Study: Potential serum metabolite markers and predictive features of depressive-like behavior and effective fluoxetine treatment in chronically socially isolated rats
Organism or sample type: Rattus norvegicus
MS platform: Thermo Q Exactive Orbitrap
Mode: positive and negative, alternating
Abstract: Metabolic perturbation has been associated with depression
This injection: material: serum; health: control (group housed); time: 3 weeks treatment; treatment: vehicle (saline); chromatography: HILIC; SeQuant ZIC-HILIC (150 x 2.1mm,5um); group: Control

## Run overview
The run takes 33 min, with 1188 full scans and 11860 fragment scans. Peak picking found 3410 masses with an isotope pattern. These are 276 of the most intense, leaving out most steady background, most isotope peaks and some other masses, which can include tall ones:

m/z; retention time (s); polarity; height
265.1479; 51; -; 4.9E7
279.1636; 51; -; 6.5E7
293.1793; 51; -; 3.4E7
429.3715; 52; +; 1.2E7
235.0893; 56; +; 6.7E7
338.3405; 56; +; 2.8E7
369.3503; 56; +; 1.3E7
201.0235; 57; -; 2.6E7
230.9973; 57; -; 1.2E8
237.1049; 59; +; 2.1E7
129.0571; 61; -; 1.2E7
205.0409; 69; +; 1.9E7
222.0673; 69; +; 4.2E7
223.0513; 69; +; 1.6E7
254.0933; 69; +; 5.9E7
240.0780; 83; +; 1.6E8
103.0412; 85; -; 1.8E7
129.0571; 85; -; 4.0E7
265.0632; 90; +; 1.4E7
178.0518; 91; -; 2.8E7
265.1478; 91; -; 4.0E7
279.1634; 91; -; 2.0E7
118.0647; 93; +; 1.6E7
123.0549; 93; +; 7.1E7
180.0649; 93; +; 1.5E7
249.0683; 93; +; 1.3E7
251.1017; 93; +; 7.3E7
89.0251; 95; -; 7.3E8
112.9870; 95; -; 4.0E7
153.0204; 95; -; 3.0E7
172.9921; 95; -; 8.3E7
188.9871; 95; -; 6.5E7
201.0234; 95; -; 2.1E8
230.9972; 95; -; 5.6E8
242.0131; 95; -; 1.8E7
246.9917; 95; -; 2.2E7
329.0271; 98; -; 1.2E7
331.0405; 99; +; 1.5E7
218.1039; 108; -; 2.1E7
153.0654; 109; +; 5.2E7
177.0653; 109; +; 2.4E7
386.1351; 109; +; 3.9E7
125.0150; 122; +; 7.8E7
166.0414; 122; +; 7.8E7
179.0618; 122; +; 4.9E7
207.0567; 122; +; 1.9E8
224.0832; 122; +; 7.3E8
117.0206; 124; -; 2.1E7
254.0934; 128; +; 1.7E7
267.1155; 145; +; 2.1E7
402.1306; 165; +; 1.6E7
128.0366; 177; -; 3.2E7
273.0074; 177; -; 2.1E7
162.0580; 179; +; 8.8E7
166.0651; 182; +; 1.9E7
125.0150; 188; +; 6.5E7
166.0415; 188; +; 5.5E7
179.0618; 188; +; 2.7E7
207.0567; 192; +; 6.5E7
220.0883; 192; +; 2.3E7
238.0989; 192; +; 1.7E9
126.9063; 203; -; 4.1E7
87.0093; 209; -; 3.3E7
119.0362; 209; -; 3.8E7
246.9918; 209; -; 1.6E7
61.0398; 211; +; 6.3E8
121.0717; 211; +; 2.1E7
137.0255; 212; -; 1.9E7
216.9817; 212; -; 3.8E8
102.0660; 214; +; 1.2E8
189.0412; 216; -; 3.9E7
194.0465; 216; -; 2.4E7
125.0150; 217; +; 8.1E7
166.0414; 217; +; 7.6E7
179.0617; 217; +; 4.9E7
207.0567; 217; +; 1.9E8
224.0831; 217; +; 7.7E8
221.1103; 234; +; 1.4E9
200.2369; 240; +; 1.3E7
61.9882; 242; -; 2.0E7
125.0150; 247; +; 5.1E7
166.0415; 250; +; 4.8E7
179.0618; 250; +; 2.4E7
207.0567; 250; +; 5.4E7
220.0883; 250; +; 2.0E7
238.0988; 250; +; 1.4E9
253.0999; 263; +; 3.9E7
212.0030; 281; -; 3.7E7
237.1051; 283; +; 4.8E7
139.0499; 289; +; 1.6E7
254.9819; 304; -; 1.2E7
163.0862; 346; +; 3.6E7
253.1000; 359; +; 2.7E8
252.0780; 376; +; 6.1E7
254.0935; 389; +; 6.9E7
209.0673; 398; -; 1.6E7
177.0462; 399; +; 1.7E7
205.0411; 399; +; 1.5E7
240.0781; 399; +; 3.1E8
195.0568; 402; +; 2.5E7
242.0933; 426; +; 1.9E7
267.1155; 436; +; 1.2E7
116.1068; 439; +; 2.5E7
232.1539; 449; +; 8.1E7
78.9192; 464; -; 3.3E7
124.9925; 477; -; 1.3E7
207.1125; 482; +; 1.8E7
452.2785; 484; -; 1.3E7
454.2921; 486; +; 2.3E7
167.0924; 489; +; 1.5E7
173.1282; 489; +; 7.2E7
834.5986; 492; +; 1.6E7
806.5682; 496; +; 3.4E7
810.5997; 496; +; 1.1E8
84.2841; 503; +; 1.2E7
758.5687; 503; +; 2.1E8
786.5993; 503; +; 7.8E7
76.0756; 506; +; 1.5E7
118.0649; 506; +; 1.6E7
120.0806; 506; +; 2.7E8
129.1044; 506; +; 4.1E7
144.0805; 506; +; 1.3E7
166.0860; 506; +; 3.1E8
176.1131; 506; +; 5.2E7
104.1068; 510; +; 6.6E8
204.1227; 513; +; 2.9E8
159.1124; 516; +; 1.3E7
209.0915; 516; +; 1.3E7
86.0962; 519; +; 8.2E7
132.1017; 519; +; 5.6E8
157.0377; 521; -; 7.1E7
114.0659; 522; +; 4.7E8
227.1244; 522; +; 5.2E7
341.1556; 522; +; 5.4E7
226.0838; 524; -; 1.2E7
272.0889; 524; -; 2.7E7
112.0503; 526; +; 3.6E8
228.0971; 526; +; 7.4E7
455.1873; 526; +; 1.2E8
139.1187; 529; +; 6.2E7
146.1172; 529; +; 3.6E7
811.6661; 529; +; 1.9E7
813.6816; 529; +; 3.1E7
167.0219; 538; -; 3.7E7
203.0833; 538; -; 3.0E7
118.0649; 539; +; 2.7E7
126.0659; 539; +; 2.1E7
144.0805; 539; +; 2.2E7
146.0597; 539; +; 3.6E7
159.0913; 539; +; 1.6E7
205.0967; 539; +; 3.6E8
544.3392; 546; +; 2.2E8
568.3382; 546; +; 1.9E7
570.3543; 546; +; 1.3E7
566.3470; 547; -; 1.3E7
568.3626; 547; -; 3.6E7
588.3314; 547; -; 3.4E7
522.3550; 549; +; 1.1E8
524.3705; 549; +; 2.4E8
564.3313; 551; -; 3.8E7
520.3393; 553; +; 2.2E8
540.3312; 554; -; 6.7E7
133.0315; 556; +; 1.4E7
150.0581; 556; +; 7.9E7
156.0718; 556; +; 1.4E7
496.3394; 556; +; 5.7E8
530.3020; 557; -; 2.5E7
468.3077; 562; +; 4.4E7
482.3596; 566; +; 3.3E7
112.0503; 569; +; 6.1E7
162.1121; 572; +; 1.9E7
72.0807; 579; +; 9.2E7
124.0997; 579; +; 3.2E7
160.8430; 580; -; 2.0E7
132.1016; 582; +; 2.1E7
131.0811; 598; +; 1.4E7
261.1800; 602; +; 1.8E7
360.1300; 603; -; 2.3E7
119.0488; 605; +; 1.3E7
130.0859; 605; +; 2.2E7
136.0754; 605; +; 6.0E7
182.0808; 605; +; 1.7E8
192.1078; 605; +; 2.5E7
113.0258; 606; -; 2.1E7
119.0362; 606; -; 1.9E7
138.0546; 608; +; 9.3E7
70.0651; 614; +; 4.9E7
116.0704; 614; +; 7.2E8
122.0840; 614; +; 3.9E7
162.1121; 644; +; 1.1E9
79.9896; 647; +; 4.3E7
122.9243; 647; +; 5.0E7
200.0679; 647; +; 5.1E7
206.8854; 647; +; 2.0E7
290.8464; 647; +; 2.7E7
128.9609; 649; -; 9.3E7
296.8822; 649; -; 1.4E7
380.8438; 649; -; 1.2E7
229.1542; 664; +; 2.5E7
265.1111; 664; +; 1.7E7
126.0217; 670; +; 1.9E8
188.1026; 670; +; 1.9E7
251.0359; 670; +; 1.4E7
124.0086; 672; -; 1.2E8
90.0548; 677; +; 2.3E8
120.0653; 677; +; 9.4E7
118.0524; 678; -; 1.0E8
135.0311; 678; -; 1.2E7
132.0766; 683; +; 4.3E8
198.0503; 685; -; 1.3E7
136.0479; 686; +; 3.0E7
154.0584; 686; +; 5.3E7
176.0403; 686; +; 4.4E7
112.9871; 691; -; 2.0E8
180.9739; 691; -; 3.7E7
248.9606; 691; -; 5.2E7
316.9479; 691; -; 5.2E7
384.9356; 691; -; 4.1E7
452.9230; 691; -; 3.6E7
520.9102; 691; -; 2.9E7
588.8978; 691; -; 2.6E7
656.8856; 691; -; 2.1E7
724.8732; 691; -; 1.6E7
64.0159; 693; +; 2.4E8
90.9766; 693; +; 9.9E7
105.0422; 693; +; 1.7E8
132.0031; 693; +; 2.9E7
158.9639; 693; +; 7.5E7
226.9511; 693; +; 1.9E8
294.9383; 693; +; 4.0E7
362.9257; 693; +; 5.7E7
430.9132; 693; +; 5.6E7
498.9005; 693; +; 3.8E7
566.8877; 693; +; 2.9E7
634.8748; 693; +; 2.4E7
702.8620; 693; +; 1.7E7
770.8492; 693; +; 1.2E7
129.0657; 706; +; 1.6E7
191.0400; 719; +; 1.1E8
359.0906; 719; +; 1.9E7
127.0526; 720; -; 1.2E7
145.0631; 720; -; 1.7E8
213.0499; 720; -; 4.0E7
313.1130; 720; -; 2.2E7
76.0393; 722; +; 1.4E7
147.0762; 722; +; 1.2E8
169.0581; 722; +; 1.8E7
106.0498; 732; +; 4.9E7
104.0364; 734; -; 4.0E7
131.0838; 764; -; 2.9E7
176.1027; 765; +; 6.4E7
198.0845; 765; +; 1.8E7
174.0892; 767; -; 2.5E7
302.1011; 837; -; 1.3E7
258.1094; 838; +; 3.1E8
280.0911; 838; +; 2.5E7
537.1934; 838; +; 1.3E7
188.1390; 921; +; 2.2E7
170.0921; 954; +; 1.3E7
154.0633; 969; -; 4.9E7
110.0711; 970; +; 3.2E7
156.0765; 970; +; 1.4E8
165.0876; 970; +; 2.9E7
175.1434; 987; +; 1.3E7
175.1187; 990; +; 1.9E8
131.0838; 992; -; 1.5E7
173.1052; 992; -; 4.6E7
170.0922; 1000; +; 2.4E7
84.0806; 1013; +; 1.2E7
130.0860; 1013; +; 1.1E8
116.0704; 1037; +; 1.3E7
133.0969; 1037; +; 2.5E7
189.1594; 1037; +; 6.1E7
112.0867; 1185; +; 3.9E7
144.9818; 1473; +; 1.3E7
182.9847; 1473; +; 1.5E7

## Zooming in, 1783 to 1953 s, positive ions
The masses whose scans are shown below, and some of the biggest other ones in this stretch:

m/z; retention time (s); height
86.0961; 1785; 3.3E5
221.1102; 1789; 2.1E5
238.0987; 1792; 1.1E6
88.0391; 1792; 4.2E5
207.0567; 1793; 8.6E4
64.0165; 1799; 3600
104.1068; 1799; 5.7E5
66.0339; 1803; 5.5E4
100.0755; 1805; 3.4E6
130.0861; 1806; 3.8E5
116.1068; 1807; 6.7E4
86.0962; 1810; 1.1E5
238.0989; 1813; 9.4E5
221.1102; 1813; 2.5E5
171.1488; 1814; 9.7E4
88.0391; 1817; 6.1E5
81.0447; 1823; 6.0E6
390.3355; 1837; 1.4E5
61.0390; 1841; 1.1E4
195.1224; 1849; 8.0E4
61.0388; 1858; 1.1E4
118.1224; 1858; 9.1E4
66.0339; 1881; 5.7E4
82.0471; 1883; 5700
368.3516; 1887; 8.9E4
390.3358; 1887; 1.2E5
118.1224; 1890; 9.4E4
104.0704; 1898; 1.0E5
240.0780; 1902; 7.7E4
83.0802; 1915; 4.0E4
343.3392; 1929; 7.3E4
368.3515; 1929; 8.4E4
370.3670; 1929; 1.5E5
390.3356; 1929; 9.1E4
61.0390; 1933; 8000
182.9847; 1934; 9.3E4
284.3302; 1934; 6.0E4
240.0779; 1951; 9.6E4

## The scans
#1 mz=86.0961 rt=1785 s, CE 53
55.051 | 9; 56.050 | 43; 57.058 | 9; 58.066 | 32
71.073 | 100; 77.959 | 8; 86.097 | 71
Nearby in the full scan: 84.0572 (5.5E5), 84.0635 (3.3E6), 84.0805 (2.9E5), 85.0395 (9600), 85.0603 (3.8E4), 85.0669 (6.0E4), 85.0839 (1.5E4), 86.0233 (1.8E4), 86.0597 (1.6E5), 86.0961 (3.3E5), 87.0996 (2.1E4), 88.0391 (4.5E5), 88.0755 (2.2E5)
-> Ion formula C5H12N+; adduct and structure open. Confidence 1.00.
Assigned peaks: 56.050 C3H6N+; 58.066 C3H8N+; 86.097 precursor

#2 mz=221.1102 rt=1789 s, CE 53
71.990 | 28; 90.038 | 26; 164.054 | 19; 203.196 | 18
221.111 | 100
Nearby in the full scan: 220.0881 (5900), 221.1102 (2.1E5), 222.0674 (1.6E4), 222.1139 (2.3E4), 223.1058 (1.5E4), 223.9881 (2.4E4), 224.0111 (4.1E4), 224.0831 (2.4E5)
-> [M+H]+ of C12H16N2S: Xylazine, Cc1cccc(C)c1NC1=NCCCS1. Confidence 0.93. Likely class: Benzene and substituted derivatives.
Chance of each structure for C12H16N2S [M+H]+: 0.93 Xylazine, Cc1cccc(C)c1NC1=NCCCS1; 0.07 other
Assigned peaks: 71.990 C2H2NS+; 90.038 C3H8NS+; 221.111 precursor

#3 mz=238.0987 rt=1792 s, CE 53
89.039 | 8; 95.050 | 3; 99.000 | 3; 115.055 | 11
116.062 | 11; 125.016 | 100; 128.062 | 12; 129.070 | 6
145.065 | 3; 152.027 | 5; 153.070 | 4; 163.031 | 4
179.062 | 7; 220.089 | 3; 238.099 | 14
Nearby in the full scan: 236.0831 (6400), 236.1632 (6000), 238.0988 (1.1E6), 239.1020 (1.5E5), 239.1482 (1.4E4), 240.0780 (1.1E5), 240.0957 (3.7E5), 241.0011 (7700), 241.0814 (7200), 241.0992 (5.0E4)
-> Ketamine, C13H16ClNO, [M+H]+, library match (level 2). SMILES CNC1(c2ccccc2Cl)CCCCC1=O.
Assigned peaks: 89.039 C7H5+; 99.000 C5H4Cl+; 115.055 C9H7+; 116.062 C9H8+•; 125.016 C7H6Cl+ chlorobenzyl; 128.062 C10H8+•; 129.070 C10H9+; 152.027 C8H7ClN+; 163.031 C10H8Cl+; 238.099 precursor

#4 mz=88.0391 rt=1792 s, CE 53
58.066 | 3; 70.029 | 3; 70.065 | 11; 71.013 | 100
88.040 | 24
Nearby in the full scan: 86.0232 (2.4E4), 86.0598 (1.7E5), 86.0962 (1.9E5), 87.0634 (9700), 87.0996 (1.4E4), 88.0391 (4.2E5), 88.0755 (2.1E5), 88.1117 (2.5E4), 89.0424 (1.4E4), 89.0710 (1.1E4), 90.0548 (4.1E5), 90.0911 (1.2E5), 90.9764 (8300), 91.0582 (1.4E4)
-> Ion formula C3H6NO2+; adduct and structure open. Confidence 1.00.
Assigned peaks: 71.013 C3H3O2+; 88.040 precursor

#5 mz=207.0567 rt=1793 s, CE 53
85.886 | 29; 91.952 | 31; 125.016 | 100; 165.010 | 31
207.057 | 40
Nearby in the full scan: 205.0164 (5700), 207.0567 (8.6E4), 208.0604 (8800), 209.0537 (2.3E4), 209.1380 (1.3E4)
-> Ion formula C12H12ClO+; adduct and structure open. This ion alone may not settle the call. Confidence 0.96.
Assigned peaks: 125.016 C7H6Cl+; 165.010 C9H6ClO+; 207.057 precursor

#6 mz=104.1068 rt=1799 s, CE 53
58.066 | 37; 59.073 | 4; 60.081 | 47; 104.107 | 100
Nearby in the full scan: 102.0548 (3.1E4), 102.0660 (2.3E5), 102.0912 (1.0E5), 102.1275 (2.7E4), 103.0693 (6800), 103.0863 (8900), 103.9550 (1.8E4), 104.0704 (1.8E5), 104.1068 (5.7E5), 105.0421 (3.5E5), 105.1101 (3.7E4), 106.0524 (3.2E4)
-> [M]+ of C5H14NO: Choline, C[N+](C)(C)CCO. Confidence 0.92.
Chance of each structure for C5H14NO [M]+: 0.92 Choline, C[N+](C)(C)CCO; 0.08 other
Assigned peaks: 58.066 C3H8N+ dimethyliminium; 60.081 C3H10N+ protonated trimethylamine; 104.107 precursor

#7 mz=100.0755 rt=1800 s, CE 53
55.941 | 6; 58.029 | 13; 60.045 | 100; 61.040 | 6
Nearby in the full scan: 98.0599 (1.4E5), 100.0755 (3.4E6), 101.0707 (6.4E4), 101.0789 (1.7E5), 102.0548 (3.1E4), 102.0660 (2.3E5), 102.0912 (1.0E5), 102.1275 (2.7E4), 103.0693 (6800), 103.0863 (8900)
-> Ion formula C5H10NO+; adduct and structure open. Confidence 1.00.
Assigned peaks: 58.029 C2H4NO+; 60.045 C2H6NO+

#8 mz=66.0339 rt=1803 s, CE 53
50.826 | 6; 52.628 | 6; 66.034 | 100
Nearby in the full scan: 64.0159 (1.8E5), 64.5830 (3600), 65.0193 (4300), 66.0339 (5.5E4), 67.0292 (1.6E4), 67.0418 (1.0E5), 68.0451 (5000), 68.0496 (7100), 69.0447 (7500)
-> Best ion formula, uncertain: C4H4N+. This ion alone may not settle the call.

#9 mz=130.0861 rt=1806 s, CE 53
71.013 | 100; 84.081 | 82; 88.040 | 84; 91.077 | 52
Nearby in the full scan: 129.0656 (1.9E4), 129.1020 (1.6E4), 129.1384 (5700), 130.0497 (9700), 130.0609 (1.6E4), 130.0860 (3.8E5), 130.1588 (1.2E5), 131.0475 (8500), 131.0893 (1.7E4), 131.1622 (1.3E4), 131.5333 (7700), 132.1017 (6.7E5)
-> Ion formula C6H12NO2+; adduct and structure open. Confidence 0.99.
Assigned peaks: 71.013 C3H3O2+; 84.081 C5H10N+; 88.040 C3H6NO2+

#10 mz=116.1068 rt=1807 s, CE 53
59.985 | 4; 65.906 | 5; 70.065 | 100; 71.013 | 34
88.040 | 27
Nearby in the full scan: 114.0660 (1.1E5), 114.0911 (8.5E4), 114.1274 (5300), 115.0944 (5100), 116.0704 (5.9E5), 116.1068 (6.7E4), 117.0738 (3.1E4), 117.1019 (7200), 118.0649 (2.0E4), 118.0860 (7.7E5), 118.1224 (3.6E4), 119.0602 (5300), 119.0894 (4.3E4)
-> Ion formula C6H14NO+; adduct and structure open. Confidence 1.00.
Assigned peaks: 70.065 C4H8N+

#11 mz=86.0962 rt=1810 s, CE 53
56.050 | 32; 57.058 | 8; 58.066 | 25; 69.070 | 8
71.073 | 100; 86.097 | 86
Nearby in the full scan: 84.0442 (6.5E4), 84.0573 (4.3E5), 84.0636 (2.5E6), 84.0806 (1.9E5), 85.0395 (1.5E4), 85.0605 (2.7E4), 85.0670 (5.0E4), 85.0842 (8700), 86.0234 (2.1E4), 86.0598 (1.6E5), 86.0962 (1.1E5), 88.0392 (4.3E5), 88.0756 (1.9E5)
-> Ion formula C5H12N+; adduct and structure open. Confidence 1.00.
Assigned peaks: 56.050 C3H6N+; 58.066 C3H8N+; 69.070 C5H9+; 86.097 precursor

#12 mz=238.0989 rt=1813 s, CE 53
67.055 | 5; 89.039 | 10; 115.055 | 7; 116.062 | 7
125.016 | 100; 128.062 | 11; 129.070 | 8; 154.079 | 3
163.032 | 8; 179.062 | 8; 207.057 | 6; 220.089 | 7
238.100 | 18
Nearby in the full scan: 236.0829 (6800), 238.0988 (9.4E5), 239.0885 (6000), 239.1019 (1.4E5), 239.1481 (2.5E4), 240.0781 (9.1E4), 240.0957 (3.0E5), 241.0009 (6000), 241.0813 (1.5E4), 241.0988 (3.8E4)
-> [M+H]+ of C13H16ClNO. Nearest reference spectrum Ketamine, CNC1(c2ccccc2Cl)CCCCC1=O; the fit is partial, so an isomer is as likely.
Assigned peaks: 67.055 C5H7+; 89.039 C7H5+; 115.055 C9H7+; 125.016 C7H6Cl+; 128.062 C10H8+•; 129.070 C10H9+; 163.032 C10H8Cl+; 238.100 precursor

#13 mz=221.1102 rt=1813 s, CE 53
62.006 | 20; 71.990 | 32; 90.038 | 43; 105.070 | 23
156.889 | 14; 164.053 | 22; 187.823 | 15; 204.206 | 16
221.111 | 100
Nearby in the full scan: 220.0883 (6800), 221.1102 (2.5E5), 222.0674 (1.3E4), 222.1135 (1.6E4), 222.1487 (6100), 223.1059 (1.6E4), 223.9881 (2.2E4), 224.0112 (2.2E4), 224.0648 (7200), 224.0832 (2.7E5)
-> Xylazine, Cc1cccc(C)c1NC1=NCCCS1 or a close isomer (C12H16N2S, [M+H]+). Confidence 0.92.
Chance of each structure for C12H16N2S [M+H]+: 0.47 Xylazine, Cc1cccc(C)c1NC1=NCCCS1; 0.53 other
Assigned peaks: 62.006 CH4NS+; 71.990 C2H2NS+; 90.038 C3H8NS+; 105.070 C8H9+; 164.053 C9H10NS+; 221.111 precursor

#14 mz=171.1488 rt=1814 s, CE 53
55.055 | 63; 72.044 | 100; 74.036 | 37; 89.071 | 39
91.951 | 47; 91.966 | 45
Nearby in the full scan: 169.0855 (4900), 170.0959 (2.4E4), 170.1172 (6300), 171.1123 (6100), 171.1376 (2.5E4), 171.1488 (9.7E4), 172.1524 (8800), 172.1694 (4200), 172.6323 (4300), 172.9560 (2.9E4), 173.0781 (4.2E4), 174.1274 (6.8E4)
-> C9H19N2O+; most likely C9H18N2O as [M+H]+. No structure assigned. Confidence 0.93.
Chance of each structure for C9H18N2O [M+H]+: 0.31 3-Cyclohexyl-1,1-dimethylurea, CN(C)C(=O)NC1CCCCC1; 0.05 N,N,4,4,6-pentamethyl-5,6-dihydro-1,3-oxazin-2-amine, CC1CC(C)(C)N=C(N(C)C)O1; 0.64 other
Assigned peaks: 55.055 C4H7+; 72.044 C3H6NO+; 89.071 C3H9N2O+

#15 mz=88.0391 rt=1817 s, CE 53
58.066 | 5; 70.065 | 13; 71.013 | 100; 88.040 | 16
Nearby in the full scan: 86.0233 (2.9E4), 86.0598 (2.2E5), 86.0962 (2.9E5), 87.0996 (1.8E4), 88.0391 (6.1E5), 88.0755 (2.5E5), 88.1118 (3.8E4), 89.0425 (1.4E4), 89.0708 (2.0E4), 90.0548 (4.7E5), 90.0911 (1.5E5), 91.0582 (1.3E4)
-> Ion formula C3H6NO2+; adduct and structure open. Confidence 1.00.
Assigned peaks: 71.013 C3H3O2+; 88.040 precursor

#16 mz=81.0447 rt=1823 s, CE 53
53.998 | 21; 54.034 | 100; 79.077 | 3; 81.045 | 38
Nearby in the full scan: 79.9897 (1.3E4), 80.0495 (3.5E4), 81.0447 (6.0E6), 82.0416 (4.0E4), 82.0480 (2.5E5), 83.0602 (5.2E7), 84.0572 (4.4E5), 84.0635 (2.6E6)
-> C4H5N2+; most likely C4H4N2 as [M+H]+. No structure assigned. Confidence 0.95.
Assigned peaks: 54.034 C3H4N+; 81.045 precursor

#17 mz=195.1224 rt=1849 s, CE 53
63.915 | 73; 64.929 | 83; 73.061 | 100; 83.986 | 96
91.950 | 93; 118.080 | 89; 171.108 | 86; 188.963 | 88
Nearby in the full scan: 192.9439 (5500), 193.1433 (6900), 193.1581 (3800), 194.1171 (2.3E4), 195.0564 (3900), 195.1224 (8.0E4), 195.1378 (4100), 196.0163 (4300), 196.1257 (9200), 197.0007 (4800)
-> Best ion formula, uncertain: C8H19O5+. Some main peaks are unassigned, so the spectrum may be mixed.

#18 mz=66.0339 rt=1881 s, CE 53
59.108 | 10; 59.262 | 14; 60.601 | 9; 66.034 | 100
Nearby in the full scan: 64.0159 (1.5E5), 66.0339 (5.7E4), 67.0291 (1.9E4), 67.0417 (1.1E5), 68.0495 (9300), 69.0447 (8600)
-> Best ion formula, uncertain: C4H4N+. This ion alone may not settle the call.

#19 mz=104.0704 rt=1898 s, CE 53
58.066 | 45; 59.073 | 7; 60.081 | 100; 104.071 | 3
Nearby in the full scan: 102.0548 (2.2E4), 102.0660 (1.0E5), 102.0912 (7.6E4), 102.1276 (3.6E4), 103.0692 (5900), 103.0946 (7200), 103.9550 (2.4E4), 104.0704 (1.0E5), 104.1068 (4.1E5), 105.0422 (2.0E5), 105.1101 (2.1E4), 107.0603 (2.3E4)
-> C4H10NO2+; most likely C4H9NO2 as [M+H]+. No structure assigned. Confidence 0.74. The spectrum may be mixed.
Assigned peaks: 58.066 C3H8N+; 60.081 C3H10N+; 104.071 precursor

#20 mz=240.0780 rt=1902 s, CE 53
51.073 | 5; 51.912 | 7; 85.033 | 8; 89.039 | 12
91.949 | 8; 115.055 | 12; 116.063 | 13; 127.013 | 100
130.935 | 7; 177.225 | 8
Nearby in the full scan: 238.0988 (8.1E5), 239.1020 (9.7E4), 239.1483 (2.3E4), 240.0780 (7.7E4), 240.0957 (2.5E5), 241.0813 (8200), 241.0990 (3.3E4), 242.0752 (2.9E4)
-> Unknown. The spectrum may be mixed.

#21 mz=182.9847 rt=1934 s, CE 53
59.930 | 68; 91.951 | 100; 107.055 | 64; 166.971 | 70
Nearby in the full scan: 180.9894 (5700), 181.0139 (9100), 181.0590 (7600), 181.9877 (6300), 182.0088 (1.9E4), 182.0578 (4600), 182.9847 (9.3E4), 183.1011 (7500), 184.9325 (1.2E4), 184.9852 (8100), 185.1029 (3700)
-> Reads as inorganic or metal-containing ion. Confidence 0.65.

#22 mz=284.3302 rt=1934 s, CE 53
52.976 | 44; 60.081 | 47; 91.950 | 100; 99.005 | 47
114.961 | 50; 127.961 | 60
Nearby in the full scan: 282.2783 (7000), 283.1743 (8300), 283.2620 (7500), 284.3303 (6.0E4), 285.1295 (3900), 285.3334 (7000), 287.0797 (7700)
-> Best ion formula, uncertain: C19H42N+. Some main peaks are unassigned, so the spectrum may be mixed.

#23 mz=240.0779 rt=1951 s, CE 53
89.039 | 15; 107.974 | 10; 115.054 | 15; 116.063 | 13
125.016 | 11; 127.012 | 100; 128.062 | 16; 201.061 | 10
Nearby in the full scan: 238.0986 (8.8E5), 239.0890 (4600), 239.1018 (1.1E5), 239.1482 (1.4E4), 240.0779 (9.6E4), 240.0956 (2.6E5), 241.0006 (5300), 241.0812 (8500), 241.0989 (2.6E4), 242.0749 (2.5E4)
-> Best ion formula, uncertain: C12H15ClNO2+. The call may need more than this one scan. Some main peaks are unassigned, so the spectrum may be mixed. The spectrum may be mixed.

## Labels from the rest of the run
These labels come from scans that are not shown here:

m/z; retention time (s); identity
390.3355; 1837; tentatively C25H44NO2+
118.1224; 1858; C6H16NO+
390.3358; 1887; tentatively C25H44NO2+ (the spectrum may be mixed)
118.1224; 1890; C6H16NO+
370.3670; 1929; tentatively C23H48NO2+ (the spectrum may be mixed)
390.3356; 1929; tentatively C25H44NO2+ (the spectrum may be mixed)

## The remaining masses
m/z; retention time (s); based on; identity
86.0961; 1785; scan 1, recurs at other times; C5H12N+ (perhaps background, or a peak's tail)
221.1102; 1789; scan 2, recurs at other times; Xylazine, C12H16N2S [M+H]+ (perhaps background, or a peak's tail)
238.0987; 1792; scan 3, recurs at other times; putatively Ketamine, C13H16ClNO [M+H]+ (perhaps background, or a peak's tail)
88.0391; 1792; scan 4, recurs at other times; C3H6NO2+ (perhaps background, or a peak's tail)
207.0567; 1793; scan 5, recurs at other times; probably C12H12ClO+ (perhaps background, or a peak's tail)
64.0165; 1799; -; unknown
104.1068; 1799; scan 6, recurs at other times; Choline, C5H14NO [M]+ (perhaps background, or a peak's tail)
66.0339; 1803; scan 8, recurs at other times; tentatively C4H4N+ (perhaps background, or a peak's tail)
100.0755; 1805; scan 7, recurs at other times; C5H10NO+ (perhaps background, or a peak's tail)
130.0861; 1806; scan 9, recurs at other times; C6H12NO2+ (perhaps background, or a peak's tail)
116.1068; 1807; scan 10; C6H14NO+
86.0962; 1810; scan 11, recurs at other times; C5H12N+ (perhaps background, or a peak's tail)
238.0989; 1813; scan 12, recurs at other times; tentatively Ketamine or an isomer, C13H16ClNO [M+H]+ (perhaps background, or a peak's tail)
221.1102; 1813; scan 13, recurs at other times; Xylazine or an isomer, C12H16N2S [M+H]+ (perhaps background, or a peak's tail)
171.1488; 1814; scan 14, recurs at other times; probably C9H18N2O [M+H]+ (perhaps background, or a peak's tail)
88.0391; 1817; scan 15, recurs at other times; C3H6NO2+ (perhaps background, or a peak's tail)
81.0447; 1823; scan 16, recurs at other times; probably C4H4N2 [M+H]+ (perhaps background, or a peak's tail)
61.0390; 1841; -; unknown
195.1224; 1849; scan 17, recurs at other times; tentatively C8H19O5+ (the spectrum may be mixed) (perhaps background, or a peak's tail)
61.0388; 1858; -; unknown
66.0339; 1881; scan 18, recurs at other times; tentatively C4H4N+ (perhaps background, or a peak's tail)
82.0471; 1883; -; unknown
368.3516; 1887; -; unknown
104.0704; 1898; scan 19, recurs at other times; probably C4H9NO2 [M+H]+ (the spectrum may be mixed) (perhaps background, or a peak's tail)
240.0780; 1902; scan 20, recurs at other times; unknown (perhaps background, or a peak's tail)
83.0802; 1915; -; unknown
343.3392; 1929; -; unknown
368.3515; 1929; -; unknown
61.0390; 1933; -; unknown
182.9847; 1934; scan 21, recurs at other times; probably an inorganic or metal-containing ion (perhaps background, or a peak's tail)
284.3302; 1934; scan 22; tentatively C19H42N+ (the spectrum may be mixed)
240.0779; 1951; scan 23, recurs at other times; tentatively C12H15ClNO2+ (the spectrum may be mixed) (perhaps background, or a peak's tail)